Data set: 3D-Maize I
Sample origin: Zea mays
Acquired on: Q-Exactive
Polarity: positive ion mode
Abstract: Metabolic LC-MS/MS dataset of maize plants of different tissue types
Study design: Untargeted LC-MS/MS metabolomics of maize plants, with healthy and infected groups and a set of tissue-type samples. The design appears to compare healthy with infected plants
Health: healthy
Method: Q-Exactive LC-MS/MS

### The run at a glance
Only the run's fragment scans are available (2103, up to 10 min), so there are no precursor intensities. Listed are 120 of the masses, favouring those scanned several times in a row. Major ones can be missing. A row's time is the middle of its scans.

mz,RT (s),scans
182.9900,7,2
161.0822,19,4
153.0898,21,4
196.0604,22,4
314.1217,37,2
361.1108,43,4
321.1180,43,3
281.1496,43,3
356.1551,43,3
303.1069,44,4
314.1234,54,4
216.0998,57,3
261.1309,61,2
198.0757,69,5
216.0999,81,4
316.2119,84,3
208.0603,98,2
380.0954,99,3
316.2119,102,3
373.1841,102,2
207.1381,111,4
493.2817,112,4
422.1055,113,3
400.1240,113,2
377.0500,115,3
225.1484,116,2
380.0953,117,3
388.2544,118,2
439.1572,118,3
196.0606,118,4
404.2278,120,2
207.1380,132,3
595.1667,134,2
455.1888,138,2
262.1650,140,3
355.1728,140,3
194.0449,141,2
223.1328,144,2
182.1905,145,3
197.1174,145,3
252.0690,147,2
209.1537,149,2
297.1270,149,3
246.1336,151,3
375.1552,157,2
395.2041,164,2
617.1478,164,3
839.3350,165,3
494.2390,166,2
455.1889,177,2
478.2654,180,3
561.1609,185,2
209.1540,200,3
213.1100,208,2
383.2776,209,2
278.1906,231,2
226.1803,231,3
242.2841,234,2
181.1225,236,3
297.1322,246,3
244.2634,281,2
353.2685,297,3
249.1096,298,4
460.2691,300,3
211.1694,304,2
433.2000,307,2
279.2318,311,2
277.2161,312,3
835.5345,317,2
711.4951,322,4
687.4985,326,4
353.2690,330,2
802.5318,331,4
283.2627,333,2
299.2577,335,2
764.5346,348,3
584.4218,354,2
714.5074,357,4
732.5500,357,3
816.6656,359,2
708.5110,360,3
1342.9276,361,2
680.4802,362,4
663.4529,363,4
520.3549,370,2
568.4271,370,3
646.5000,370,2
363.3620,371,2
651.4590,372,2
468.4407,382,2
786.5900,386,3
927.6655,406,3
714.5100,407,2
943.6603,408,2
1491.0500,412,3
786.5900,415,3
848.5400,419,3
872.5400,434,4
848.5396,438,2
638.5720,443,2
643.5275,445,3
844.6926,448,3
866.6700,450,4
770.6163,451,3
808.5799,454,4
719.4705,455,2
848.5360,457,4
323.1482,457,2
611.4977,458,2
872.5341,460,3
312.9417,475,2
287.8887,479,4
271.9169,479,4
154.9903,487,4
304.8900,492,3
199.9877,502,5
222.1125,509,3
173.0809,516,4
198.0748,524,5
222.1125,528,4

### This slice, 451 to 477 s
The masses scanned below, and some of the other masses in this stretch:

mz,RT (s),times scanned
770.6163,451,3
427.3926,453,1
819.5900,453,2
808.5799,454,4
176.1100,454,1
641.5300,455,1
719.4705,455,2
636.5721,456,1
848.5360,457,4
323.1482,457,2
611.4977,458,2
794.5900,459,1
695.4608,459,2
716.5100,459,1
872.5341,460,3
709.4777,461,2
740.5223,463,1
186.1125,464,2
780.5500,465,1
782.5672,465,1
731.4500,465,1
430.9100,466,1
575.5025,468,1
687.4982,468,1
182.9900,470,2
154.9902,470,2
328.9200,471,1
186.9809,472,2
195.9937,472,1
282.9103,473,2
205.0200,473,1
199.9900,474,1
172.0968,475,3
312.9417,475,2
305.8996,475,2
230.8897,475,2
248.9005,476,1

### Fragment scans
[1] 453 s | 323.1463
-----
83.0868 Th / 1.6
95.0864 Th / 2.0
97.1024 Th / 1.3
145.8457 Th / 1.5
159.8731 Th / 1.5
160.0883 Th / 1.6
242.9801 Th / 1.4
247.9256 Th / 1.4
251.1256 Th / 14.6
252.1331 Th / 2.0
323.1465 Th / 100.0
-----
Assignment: Fragment formulas: 251.1256 C12H20NaO4+, 95.0864 C7H11+. Tentative composition C15H24NaO6+. Estimated probability 0.74.
Chance of each structure for C15H24O6 [M+Na]+: 2-[2-(2-prop-2-enoyloxypropoxy)propoxy]propyl prop-2-enoate, C=CC(=O)OCC(C)OCC(C)OCC(C)OC(=O)C=C, p=0.14; other, p=0.86

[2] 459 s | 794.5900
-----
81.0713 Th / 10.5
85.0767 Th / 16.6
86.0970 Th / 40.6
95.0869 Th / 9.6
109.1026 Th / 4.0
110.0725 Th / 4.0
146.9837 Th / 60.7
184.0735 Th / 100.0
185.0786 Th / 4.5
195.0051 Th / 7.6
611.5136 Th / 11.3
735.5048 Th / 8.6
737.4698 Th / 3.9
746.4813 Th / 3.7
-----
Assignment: Assigned ions: 184.0735 C5H15NO4P+, 86.0970 C5H12N+. A weak lead: PC O-34:1;O3, C42H84NO10P, [M+H]+. Estimated probability 0.62.

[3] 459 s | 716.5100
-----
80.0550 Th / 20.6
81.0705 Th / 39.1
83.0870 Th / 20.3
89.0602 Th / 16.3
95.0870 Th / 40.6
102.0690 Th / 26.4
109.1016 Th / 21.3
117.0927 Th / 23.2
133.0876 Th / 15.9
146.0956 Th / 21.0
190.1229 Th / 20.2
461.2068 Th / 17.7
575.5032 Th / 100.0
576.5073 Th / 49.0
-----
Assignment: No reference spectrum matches. No confident formula. Low-mass fragments fit 109.1016 C8H13+, 89.0602 C4H9O2+, 81.0705 C6H9+. Possible markers: 89.0602 (polyethylene glycol unit).

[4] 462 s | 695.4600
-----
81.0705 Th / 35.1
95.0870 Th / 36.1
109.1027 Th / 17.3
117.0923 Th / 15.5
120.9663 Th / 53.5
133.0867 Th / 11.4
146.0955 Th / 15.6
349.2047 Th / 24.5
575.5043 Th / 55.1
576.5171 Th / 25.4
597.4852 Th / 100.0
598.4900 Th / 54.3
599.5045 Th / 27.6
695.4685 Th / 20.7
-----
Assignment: Fragment formulas: 597.4852 C37H66NaO4+, 575.5043 C35H68NaO4+. Likely formula C37H69O8P ([M+Na]+, ion C37H69NaO8P+). Estimated probability 0.88.

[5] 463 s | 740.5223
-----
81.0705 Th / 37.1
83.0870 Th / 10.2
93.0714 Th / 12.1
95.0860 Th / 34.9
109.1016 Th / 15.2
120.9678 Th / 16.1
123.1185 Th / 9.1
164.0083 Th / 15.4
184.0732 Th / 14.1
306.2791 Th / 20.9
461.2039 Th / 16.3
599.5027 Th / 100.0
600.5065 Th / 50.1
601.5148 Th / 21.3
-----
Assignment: Fragment formulas: 306.2791 C20H36NO+, 95.0860 C7H11+, 81.0705 C6H9+. Ion formula C41H75NO8P+; adduct and structure open. Estimated probability 1.00. Likely class: Glycerophospholipids.

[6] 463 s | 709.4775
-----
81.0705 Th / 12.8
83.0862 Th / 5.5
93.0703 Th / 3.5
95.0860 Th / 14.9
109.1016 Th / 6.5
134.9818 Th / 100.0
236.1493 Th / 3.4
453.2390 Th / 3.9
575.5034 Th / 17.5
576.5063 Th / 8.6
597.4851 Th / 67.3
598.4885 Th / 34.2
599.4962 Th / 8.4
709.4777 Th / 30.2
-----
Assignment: Likely formula C38H71O8P ([M+Na]+, ion C38H71NaO8P+). Estimated probability 0.98. Likely class: Glycerophospholipids.
Chance of each structure for C38H71O8P [M+Na]+: CCCCCC=CCC=CCCCCCCCC(=O)OC(COC(=O)CCCCCCCCCCCCCCC)COP(=O)(O)OC, p=0.21; CCCC=CCC=CCCCCCCCC(=O)OC(COC(=O)CCCCCCCCCCCCCCCCC)COP(=O)(O)OC, p=0.04; CCCCCC=CCC=CCCCCCCCCCC(=O)OC(COC(=O)CCCCCCCCCCCCC)COP(=O)(O)OC, p=0.03; CCCCCCC=CCC=CCCCCCCCC(=O)OC(COC(=O)CCCCCCCCCCCCCC)COP(=O)(O)OC, p=0.03; other, p=0.69

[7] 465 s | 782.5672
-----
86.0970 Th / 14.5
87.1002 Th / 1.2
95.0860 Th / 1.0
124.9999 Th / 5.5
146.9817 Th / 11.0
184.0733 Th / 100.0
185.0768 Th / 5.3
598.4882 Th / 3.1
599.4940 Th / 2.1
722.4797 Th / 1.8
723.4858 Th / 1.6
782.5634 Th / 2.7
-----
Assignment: Assigned ions: 146.9817 C2H5NaO4P+, 86.0970 C5H12N+. Tentative composition C42H82NNaO8P+. Estimated probability 0.64.

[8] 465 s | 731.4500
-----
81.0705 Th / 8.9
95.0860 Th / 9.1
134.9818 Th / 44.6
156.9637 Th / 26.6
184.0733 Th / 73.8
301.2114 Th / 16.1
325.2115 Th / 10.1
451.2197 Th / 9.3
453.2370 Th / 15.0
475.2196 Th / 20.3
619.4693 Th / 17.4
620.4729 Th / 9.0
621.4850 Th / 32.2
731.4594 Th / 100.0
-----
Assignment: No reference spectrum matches. No confident formula. Low-mass fragments fit 95.0860 C7H11+, 81.0705 C6H9+.

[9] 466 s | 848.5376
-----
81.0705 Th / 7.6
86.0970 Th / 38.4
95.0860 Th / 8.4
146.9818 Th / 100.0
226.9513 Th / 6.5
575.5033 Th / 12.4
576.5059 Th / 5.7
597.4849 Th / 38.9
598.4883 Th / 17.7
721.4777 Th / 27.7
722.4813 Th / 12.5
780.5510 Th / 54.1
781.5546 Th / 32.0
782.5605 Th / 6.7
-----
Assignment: Tentative composition C45H80NNaO10P+. This ion alone may not settle the call. Estimated probability 0.70.

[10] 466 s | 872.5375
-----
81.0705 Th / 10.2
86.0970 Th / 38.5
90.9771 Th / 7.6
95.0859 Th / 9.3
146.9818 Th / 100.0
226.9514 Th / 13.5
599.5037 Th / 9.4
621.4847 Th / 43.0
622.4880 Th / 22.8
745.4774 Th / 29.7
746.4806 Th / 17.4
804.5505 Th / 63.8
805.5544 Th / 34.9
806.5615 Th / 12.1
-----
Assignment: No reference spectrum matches. No confident formula. Low-mass fragments fit 95.0859 C7H11+, 86.0970 C5H12N+, 81.0705 C6H9+.

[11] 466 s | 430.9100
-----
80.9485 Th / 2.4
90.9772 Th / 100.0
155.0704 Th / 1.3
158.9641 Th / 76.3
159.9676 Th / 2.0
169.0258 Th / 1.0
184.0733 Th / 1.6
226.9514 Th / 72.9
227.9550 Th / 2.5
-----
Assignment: Reads as salt cluster ion. Estimated probability 0.80.

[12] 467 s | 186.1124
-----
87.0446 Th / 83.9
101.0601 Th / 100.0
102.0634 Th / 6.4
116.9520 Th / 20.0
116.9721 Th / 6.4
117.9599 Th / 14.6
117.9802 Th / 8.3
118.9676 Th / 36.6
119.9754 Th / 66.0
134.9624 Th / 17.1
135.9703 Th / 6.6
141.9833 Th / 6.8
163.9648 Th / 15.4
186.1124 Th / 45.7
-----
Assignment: Ion formula C9H16NO3+; adduct and structure open. A better scan would help confirm this. Estimated probability 0.97.

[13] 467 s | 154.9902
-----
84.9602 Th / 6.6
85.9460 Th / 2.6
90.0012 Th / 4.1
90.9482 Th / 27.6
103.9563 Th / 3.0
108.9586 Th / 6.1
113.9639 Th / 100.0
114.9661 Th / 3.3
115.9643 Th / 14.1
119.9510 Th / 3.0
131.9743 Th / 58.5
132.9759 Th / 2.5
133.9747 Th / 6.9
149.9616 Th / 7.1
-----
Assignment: Reads as inorganic or metal-containing ion. Estimated probability 0.80.

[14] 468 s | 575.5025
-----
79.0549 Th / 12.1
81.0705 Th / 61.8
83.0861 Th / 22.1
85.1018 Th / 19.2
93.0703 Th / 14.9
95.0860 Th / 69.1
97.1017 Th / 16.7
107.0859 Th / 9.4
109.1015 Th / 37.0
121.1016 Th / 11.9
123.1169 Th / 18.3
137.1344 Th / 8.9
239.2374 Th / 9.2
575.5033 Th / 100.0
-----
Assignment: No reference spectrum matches. Candidate ion formulas, none certain: C37H67O4+, score 0.56. Top candidate: [M+H]+ of C37H66O4. Under C37H67O4+: fragments: 95.0860 C7H11+, 81.0705 C6H9+.

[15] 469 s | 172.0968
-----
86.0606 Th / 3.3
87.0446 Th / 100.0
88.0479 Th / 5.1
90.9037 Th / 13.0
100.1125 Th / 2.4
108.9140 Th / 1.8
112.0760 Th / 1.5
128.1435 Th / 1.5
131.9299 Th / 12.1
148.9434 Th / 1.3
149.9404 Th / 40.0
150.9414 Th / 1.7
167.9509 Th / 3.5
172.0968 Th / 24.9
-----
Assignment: Tentative composition C8H14NO3+. Estimated probability 0.77.

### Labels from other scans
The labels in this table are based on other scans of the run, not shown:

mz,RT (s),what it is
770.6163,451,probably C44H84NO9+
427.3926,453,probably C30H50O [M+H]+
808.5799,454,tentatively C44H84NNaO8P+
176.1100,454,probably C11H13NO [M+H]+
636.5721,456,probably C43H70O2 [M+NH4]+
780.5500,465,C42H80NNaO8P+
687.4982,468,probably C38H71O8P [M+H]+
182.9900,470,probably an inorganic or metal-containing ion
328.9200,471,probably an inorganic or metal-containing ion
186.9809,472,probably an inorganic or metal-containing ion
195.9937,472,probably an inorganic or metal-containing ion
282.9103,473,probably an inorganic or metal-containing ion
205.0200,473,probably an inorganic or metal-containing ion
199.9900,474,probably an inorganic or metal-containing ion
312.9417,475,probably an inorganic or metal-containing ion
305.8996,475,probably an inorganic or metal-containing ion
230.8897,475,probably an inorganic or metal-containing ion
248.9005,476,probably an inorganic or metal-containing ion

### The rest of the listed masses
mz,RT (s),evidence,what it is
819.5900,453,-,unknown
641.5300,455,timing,probably [M+Na]+ of the molecule that gives 636.5721 (C43H70O2)
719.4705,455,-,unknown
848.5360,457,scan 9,tentatively C45H80NNaO10P+
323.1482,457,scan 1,tentatively C15H24NaO6+
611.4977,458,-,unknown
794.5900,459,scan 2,"tentatively PC O-34:1;O3, C42H84NO10P [M+H]+"
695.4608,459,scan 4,probably C37H69O8P [M+Na]+
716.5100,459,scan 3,unknown
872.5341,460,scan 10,unknown
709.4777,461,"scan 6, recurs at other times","probably C38H71O8P [M+Na]+ (perhaps background, or a peak's tail)"
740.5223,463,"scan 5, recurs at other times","C41H75NO8P+ (perhaps background, or a peak's tail)"
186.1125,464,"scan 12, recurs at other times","probably C9H16NO3+ (perhaps background, or a peak's tail)"
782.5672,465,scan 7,tentatively C42H82NNaO8P+
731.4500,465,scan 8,unknown
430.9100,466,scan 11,probably a salt cluster ion
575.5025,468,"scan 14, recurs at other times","unknown (perhaps background, or a peak's tail)"
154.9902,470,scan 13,probably an inorganic or metal-containing ion
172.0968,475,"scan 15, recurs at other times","tentatively C8H14NO3+ (perhaps background, or a peak's tail)"

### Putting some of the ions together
- At 456 s, 2 masses probably come from one molecule, C43H70O2: 636.5721 [M+NH4]+ and 641.5300 [M+Na]+.